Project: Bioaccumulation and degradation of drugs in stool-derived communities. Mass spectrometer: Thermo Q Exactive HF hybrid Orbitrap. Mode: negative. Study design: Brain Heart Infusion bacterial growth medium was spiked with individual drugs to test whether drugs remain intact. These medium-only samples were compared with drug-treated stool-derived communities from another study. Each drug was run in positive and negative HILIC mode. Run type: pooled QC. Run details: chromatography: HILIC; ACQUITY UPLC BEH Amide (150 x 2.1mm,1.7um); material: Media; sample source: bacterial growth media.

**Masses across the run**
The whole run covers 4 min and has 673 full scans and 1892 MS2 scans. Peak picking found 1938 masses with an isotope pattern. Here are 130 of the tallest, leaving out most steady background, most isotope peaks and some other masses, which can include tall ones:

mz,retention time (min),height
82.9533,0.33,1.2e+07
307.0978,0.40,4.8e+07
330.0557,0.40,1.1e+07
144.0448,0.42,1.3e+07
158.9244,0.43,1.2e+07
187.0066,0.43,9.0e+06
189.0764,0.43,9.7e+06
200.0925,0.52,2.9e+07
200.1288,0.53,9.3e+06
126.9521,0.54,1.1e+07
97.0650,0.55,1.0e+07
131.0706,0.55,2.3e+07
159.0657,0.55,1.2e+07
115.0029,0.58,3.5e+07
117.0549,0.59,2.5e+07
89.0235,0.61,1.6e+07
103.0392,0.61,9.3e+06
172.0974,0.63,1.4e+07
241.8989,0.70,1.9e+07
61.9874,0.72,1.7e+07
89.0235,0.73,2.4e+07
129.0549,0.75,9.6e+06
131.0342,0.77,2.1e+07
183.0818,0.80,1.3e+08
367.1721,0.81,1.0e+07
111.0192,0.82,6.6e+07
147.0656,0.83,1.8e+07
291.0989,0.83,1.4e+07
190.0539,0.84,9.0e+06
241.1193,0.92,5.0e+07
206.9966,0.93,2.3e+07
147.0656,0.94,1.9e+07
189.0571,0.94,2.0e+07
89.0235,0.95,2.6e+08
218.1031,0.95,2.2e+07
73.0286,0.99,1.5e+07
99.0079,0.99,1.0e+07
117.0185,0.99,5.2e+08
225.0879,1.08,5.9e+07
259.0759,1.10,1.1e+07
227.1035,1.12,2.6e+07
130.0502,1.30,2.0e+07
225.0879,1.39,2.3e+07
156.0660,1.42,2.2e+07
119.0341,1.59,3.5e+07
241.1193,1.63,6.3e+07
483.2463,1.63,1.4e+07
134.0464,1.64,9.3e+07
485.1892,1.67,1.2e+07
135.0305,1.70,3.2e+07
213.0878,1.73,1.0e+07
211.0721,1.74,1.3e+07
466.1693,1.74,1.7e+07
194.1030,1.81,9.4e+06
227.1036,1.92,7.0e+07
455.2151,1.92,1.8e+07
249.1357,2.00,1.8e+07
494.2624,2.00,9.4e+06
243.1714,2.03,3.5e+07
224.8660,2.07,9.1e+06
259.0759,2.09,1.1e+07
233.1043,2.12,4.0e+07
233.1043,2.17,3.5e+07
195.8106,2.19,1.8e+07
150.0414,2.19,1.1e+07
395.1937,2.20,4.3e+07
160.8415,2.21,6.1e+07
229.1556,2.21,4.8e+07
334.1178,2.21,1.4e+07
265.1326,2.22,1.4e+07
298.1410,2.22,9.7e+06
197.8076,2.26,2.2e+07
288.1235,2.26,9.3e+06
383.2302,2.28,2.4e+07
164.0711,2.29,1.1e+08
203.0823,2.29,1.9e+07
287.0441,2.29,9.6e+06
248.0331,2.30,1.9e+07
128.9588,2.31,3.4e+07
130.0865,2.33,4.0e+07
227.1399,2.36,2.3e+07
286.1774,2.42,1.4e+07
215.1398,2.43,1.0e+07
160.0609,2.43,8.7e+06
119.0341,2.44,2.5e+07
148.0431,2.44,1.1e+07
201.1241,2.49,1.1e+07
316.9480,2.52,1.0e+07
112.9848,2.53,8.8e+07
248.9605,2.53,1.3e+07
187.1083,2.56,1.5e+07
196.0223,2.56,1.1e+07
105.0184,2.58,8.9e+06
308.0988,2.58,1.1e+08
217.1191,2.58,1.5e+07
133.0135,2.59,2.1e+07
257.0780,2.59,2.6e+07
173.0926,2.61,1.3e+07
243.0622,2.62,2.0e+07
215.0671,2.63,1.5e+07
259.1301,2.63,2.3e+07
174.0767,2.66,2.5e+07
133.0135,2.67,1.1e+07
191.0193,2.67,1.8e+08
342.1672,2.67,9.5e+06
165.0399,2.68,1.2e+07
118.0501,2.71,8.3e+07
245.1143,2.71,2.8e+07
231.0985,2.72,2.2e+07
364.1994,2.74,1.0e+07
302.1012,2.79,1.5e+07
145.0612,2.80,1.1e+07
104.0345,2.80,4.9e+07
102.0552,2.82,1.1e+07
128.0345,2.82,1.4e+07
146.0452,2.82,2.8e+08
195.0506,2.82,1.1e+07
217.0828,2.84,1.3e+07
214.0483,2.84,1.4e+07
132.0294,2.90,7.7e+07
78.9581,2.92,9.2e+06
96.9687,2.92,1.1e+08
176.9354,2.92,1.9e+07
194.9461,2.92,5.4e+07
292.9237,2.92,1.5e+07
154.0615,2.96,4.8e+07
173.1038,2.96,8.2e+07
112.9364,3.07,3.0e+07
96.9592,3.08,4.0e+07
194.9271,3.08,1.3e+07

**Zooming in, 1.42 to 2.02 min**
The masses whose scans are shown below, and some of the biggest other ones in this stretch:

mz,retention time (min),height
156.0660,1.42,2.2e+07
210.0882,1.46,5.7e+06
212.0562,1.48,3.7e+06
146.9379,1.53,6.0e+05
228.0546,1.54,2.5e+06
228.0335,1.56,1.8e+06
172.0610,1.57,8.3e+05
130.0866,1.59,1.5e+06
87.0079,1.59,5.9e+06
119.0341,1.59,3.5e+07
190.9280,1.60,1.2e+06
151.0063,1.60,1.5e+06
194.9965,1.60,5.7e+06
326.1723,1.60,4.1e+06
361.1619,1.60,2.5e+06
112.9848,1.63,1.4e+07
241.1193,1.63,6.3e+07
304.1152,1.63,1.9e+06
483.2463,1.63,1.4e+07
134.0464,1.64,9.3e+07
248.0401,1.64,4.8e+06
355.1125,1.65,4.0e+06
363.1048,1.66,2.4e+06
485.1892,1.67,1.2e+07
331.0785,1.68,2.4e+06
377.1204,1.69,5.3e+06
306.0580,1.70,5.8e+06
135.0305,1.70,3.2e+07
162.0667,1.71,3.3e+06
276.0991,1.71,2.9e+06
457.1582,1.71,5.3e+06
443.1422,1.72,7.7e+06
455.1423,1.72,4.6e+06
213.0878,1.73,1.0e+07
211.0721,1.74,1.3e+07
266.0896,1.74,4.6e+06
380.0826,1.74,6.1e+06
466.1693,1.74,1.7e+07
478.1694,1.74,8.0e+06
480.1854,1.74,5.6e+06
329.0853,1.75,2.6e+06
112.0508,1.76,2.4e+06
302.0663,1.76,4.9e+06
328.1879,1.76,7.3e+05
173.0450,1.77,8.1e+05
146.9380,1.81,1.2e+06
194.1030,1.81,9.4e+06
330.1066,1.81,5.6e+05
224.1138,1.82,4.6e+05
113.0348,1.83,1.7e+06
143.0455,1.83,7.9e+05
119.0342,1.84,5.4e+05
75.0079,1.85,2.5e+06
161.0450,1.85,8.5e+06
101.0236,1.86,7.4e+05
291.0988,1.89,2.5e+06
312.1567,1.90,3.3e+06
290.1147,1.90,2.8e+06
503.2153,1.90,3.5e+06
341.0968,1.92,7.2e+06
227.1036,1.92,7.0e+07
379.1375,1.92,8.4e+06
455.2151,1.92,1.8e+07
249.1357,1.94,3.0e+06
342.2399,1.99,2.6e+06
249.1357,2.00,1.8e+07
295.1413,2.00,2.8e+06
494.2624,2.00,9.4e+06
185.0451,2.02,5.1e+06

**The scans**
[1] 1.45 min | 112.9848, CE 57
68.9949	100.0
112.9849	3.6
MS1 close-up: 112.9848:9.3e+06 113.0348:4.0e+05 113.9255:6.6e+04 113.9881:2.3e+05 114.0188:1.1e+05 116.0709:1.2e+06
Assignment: Likely Trifluoroacetic acid, O=C(O)C(F)(F)F (C2HF3O2, [M-H]-). Estimated probability 0.77. Likely class: Carboxylic acids and derivatives. A better scan would help confirm this.
Structure candidates for C2HF3O2 [M-H]-, most likely first:
- Trifluoroacetic acid, O=C(O)C(F)(F)F (0.77)
- something else (0.23)
Peak formulas, by exact mass:
- 112.9849 precursor
- 68.9949 CF3- (CO2 lost)

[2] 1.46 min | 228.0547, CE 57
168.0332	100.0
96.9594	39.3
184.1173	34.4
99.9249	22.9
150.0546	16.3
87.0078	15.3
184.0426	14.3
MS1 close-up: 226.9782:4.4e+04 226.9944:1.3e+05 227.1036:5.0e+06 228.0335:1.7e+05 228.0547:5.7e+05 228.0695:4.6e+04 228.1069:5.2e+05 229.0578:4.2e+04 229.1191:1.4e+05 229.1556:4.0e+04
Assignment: Likely formula C4H11NO4S ([M+CH3COO]-, ion C6H14NO6S-). Estimated probability 0.71. The spectrum may be mixed.
Structure candidates for C4H11NO4S [M+CH3COO]-, most likely first:
- [2-(dimethylamino)ethoxy]sulfonic acid, CN(C)CCOS(=O)(=O)O (0.10)
- (2-amino-2-methylpropyl) hydrogen sulfate, CC(C)(N)COS(=O)(=O)O (0.04)
- 2-(ethylamino)ethyl hydrogen sulfate, CCNCCOS(=O)(=O)O (0.03)
- something else (0.83)
Peak formulas, by exact mass:
- 168.0332 C4H10NO4S- (C2H4O2 lost)
- 96.9594 HO4S- (C6H13NO2 lost)
- 87.0078 C3H3O3-

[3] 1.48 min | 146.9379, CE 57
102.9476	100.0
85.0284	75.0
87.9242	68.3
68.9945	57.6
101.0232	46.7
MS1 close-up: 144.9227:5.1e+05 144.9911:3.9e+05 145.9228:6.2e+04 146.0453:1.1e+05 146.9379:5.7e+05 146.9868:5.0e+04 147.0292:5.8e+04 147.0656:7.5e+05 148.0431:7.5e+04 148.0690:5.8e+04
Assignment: Likely iron adduct ion: FeC2H3O4-. A better scan would help confirm this. Estimated probability 0.94. The spectrum may be mixed.

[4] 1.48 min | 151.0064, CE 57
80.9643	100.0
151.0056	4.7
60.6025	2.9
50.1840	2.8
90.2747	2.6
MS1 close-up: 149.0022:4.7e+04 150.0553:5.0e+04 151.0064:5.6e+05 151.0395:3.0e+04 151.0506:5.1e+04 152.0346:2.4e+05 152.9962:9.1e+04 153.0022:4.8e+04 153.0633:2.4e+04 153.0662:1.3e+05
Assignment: Likely formula C4H8O4S ([M-H]-, ion C4H7O4S-). A better scan would help confirm this. Estimated probability 0.73.
Structure candidates for C4H8O4S [M-H]-, most likely first:
- C=C(CO)CS(=O)(=O)O (in silico) (0.08)
- 3-oxobutane-1-sulfonic acid, CC(=O)CCS(=O)(=O)O (0.07)
- something else (0.85)
Peak formulas, by exact mass:
- 151.0056 precursor
- 80.9643 HO3S- (C4H6O lost)

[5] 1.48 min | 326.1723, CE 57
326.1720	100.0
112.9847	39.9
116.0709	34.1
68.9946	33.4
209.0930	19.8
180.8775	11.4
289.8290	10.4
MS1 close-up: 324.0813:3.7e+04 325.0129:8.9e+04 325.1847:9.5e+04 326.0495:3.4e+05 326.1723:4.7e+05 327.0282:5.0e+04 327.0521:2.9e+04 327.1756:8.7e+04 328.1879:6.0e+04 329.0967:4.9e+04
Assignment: Best ion formula, uncertain: C15H24N3O5-. A better scan would help confirm this.

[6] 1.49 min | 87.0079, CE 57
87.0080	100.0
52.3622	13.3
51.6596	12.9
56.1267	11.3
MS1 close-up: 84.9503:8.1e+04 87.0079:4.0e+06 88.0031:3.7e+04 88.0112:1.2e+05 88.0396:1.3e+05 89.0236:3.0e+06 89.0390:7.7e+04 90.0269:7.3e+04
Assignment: Ion formula C3H3O3-; adduct and structure open. Possibly formed in the source.

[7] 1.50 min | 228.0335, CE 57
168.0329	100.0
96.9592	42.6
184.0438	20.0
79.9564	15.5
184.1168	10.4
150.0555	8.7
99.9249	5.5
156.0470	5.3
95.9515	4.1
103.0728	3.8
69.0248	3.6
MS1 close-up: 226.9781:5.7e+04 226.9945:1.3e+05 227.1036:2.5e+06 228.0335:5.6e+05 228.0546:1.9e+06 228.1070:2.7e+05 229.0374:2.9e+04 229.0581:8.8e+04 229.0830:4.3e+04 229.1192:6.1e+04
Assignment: Ion formula C9H10NO4S-; adduct and structure open. A better scan would help confirm this. The spectrum may be mixed.

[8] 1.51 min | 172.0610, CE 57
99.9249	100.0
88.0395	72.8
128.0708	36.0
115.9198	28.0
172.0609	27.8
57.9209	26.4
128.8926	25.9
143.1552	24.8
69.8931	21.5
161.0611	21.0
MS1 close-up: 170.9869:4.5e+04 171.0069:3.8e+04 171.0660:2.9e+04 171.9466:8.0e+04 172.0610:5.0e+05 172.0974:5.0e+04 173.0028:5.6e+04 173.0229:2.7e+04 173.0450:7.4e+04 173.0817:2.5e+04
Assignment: Best ion formula, uncertain: C7H10NO4-. Much of the strong signal is not assigned to this ion.

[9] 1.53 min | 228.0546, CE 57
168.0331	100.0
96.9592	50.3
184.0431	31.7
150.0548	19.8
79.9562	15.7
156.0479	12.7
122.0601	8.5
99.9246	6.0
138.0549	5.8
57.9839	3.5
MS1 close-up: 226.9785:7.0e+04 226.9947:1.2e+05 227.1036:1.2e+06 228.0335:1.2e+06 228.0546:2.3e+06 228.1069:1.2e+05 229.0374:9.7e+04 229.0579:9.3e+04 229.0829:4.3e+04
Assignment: Likely formula C4H11NO4S ([M+CH3COO]-, ion C6H14NO6S-). Estimated probability 0.74.
Structure candidates for C4H11NO4S [M+CH3COO]-, most likely first:
- [2-(dimethylamino)ethoxy]sulfonic acid, CN(C)CCOS(=O)(=O)O (0.10)
- (2-amino-2-methylpropyl) hydrogen sulfate, CC(C)(N)COS(=O)(=O)O (0.04)
- 2-(ethylamino)ethyl hydrogen sulfate, CCNCCOS(=O)(=O)O (0.03)
- something else (0.83)
Peak formulas, by exact mass:
- 168.0331 C4H10NO4S- (C2H4O2 lost)
- 96.9592 HO4S- (C6H13NO2 lost)

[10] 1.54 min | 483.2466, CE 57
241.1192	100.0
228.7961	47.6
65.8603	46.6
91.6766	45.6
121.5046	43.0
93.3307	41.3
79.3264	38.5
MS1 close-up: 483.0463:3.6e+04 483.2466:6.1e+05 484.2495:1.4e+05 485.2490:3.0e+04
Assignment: Ion formula C22H35N4O8-; adduct and structure open. Another ion of the same compound would help confirm this. Much of the strong signal is not assigned to this ion.

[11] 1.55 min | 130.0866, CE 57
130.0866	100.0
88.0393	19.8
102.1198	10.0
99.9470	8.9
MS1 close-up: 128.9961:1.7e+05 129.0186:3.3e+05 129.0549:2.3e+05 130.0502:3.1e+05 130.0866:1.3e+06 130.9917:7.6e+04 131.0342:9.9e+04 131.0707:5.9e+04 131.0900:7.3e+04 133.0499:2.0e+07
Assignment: Likely formula C6H13NO2 ([M-H]-, ion C6H12NO2-). Estimated probability 0.72.
Peak formulas, by exact mass:
- 130.0866 precursor
- 88.0393 C3H6NO2- (C3H6 lost)

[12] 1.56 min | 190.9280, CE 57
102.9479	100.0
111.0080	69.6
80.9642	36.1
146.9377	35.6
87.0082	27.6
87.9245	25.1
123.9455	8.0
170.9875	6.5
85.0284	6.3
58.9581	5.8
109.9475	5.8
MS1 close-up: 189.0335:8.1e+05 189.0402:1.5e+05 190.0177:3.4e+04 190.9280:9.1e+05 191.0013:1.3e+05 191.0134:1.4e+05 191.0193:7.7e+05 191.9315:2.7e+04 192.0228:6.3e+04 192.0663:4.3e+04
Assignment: Reads as inorganic or metal-containing ion. Estimated probability 0.80. The spectrum may be mixed.

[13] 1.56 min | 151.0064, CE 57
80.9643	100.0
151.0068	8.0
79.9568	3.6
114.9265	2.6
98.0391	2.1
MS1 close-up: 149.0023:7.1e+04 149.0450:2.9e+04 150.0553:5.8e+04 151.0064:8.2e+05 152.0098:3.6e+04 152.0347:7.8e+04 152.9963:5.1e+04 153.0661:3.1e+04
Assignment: Likely formula C4H8O4S ([M-H]-, ion C4H7O4S-). Estimated probability 0.76.
Structure candidates for C4H8O4S [M-H]-, most likely first:
- 3-oxobutane-1-sulfonic acid, CC(=O)CCS(=O)(=O)O (0.09)
- C=C(CO)CS(=O)(=O)O (in silico) (0.07)
- something else (0.84)
Peak formulas, by exact mass:
- 151.0068 precursor
- 80.9643 HO3S- (C4H6O lost)

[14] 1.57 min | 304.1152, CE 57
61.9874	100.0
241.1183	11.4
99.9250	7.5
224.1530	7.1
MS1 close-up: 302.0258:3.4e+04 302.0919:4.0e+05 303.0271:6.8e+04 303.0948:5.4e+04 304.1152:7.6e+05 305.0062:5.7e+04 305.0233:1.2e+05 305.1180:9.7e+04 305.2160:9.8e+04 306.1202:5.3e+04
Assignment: Best ion formula, uncertain: C11H18N3O7-. A better scan would help confirm this. Estimated probability 0.69.

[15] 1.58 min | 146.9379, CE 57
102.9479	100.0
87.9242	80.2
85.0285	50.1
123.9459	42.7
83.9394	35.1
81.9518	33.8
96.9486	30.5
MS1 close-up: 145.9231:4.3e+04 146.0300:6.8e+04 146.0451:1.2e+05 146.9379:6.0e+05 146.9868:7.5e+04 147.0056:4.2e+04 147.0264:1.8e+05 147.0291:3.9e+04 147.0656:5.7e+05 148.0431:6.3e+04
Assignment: Likely iron adduct ion: FeC2H3O4-. Estimated probability 0.96. The spectrum may be mixed.

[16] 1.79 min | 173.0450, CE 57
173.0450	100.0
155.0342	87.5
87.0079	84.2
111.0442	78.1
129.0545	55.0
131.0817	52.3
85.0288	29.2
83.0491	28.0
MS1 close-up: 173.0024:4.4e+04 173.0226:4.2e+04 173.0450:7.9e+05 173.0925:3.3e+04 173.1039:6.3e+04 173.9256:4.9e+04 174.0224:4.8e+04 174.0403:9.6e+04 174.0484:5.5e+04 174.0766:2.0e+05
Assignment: Ion formula C7H9O5-; adduct and structure open. Estimated probability 0.90.
Peak formulas, by exact mass:
- 173.0450 precursor
- 155.0342 C7H7O4- (H2O lost)
- 129.0545 C6H9O3- (CO2 lost)
- 111.0442 C6H7O2- (CH2O3 lost)
- 87.0079 C3H3O3- (C4H6O2 lost)
- 85.0288 C4H5O2- (C3H4O3 lost)
- 83.0491 C5H7O- (C2H2O4 lost)

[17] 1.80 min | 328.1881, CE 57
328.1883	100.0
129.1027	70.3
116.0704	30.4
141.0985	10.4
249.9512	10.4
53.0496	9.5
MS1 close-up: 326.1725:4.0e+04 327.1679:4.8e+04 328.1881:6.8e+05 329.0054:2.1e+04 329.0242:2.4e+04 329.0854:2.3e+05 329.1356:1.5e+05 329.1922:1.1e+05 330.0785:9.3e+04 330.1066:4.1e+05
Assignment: Best ion formula, uncertain: C15H26N3O5-. Estimated probability 0.56.
Peak formulas, by exact mass:
- 328.1883 precursor
- 129.1027 C6H13N2O- (C9H13NO4 lost)
- 116.0704 C5H10NO2-

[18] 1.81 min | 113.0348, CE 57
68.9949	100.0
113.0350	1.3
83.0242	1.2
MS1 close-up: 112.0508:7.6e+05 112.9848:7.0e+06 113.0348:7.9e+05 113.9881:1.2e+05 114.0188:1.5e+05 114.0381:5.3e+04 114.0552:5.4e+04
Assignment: Ion formula C4H5N2O2-; adduct and structure open. Possibly formed in the source. Much of the strong signal is not assigned to this ion. The spectrum may be mixed.

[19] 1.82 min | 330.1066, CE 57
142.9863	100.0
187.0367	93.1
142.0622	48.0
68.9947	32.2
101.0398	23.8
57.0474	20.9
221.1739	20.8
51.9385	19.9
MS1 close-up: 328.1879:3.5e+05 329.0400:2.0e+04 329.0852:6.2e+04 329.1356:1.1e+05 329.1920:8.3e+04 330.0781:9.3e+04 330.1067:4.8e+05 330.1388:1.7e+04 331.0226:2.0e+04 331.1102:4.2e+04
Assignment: Ion formula C12H20N5O2S2-; adduct and structure open. Estimated probability 0.97. Likely class: Azoles.
Peak formulas, by exact mass:
- 187.0367 C7H11N2S2- (C5H9N3O2 lost)
- 142.0622 C5H8N3O2- (C7H12N2S2 lost)
- 101.0398 C8H5-

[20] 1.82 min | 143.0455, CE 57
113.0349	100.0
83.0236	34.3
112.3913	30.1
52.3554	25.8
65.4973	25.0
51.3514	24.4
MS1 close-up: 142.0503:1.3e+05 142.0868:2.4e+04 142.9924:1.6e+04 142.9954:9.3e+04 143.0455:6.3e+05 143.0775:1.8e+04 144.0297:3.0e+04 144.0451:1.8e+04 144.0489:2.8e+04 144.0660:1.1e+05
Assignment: Ion formula C5H7N2O3-; adduct and structure open. Estimated probability 0.94.
Peak formulas, by exact mass:
- 113.0349 C4H5N2O2- (CH2O lost)
- 83.0236 C3H3N2O- (C2H4O2 lost)

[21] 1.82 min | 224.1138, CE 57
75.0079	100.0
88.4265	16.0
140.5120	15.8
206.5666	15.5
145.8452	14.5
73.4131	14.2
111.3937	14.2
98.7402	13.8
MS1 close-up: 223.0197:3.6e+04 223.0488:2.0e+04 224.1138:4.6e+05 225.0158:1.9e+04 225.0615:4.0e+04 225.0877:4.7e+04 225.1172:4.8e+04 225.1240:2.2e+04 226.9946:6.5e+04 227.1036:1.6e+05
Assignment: Best ion formula, uncertain: C8H18NO6-. A better scan would help confirm this. Much of the strong signal is not assigned to this ion.

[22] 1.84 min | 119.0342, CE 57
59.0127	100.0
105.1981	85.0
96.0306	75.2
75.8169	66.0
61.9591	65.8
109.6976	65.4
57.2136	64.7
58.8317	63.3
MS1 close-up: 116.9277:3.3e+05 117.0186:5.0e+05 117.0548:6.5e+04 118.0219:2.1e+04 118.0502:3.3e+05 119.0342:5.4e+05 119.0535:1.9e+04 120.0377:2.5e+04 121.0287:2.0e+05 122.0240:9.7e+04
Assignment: Best ion formula, uncertain: C4H7O4-. Much of the strong signal is not assigned to this ion.

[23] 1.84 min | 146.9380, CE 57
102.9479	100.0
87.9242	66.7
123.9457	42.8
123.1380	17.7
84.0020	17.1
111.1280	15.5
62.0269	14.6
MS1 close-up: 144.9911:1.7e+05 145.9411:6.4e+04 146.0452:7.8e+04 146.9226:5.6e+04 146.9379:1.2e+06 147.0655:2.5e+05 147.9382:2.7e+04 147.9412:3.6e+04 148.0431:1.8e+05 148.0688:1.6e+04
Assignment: Likely iron adduct ion: FeC2H3O4-. Estimated probability 0.96.

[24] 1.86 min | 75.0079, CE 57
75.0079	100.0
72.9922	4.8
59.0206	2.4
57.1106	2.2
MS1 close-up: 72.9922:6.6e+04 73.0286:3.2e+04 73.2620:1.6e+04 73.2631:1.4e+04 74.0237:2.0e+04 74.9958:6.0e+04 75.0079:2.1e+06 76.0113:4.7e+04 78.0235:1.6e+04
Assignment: Best ion formula, uncertain: C2H3O3-. A better scan would help confirm this.

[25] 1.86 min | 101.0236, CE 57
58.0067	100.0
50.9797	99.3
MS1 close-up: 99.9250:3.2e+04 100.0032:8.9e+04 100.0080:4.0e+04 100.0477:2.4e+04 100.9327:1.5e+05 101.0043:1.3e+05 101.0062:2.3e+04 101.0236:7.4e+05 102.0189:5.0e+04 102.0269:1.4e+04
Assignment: Best ion formula, uncertain: C4H5O3-. A better scan would help confirm this. Estimated probability 0.76.

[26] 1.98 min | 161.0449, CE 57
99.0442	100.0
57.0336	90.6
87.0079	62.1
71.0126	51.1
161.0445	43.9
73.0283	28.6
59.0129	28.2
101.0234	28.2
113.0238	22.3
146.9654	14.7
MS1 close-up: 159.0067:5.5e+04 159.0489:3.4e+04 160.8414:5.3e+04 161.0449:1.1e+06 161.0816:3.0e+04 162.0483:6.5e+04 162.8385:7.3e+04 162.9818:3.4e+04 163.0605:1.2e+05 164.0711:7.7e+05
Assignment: Ion formula C6H9O5-; adduct and structure open. Estimated probability 1.00.
Peak formulas, by exact mass:
- 161.0445 precursor
- 113.0238 C5H5O3- (CH4O2 lost)
- 101.0234 C4H5O3- (C2H4O2 lost)
- 99.0442 C5H7O2- (CH2O3 lost)
- 87.0079 C3H3O3- (C3H6O2 lost)
- 73.0283 C3H5O2- (C3H4O3 lost)
- 71.0126 C3H3O2- (C3H6O3 lost)
- 59.0129 C2H3O2- (C4H6O3 lost)
- 57.0336 C3H5O- (C3H4O4 lost)

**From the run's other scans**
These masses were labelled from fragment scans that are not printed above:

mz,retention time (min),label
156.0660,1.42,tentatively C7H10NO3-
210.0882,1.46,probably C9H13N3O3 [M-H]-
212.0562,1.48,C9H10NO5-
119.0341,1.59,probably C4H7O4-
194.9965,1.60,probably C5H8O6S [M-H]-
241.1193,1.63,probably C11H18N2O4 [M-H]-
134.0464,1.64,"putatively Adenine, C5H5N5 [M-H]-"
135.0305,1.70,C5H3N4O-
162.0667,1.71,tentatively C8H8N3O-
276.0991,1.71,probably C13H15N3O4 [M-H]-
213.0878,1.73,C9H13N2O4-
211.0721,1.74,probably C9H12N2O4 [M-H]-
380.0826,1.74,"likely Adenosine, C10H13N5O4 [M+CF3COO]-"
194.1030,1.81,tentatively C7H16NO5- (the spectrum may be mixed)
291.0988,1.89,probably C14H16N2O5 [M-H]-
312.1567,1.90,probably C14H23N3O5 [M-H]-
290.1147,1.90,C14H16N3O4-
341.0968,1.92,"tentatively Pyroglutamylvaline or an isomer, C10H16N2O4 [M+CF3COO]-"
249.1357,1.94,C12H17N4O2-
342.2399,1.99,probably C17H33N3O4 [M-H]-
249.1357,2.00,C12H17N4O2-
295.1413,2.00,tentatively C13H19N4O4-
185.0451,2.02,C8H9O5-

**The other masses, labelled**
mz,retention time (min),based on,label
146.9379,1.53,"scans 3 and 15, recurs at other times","probably an iron adduct ion (perhaps background, or a peak's tail)"
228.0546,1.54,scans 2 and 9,probably C4H11NO4S [M+CH3COO]- (the spectrum may be mixed)
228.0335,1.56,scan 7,probably C9H10NO4S- (the spectrum may be mixed)
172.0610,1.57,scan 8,tentatively C7H10NO4- (the spectrum may be mixed)
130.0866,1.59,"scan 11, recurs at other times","probably C6H13NO2 [M-H]- (perhaps background, or a peak's tail)"
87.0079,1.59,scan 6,probably C3H3O3-
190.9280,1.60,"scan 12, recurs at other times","probably an inorganic or metal-containing ion (perhaps background, or a peak's tail)"
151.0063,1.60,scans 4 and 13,probably C4H8O4S [M-H]-
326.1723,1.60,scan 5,tentatively C15H24N3O5-
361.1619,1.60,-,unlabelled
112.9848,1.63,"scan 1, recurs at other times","likely Trifluoroacetic acid, C2HF3O2 [M-H]-, usually a lab contaminant (perhaps background, or a peak's tail)"
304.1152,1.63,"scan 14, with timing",probably [M+NO3]- of the molecule that gives 241.1193 (C11H18N2O4)
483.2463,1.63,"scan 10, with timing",probably [2M-H]- of the molecule that gives 241.1193 (C11H18N2O4)
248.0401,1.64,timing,probably [M+CF3COO]- of the molecule that gives 134.0464 (putatively Adenine)
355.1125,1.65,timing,probably [M+CF3COO]- of the molecule that gives 241.1193 (C11H18N2O4)
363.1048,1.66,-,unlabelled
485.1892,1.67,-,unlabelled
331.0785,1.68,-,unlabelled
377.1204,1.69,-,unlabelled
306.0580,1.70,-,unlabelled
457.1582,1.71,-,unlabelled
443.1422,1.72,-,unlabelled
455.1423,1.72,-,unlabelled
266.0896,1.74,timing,probably [M-H]- of the molecule that gives 380.0826 (likely Adenosine)
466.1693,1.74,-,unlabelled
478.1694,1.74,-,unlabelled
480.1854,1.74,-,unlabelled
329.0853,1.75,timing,probably [M+NO3]- of the molecule that gives 380.0826 (likely Adenosine)
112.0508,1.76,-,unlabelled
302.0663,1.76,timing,probably [M+Cl]- of the molecule that gives 380.0826 (likely Adenosine)
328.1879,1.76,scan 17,tentatively C15H26N3O5-
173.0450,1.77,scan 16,C7H9O5-
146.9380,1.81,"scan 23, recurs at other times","probably an iron adduct ion (perhaps background, or a peak's tail)"
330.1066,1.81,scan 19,C12H20N5O2S2-
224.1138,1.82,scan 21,tentatively C8H18NO6- (the spectrum may be mixed)
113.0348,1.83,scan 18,probably C4H5N2O2- (the spectrum may be mixed)
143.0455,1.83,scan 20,C5H7N2O3-
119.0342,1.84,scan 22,tentatively C4H7O4- (the spectrum may be mixed)
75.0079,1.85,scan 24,tentatively C2H3O3-
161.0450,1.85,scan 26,C6H9O5-
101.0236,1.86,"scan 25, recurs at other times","tentatively C4H5O3- (perhaps background, or a peak's tail)"
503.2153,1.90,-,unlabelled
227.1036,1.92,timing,probably [M-H]- of the molecule that gives 341.0968 (tentatively Pyroglutamylvaline or an isomer)
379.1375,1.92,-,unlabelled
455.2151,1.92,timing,probably [2M-H]- of the molecule that gives 341.0968 (tentatively Pyroglutamylvaline or an isomer)
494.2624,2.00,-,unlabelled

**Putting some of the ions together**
- At 1.63 min, 4 masses probably come from one molecule, C11H18N2O4: 241.1193 [M-H]-, 304.1152 [M+NO3]-, 355.1125 [M+CF3COO]- and 483.2463 [2M-H]-.
- At 1.64 min, 2 masses probably come from one molecule, putatively Adenine (C5H5N5): 134.0464 [M-H]- and 248.0401 [M+CF3COO]-.
- At 1.74 min, 4 masses probably come from one molecule, likely Adenosine (C10H13N5O4): 380.0826 [M+CF3COO]-, 266.0896 [M-H]-, 302.0663 [M+Cl]- and 329.0853 [M+NO3]-.
- At 1.92 min, 3 masses probably come from one molecule, tentatively Pyroglutamylvaline or an isomer (C10H16N2O4): 341.0968 [M+CF3COO]-, 227.1036 [M-H]- and 455.2151 [2M-H]-.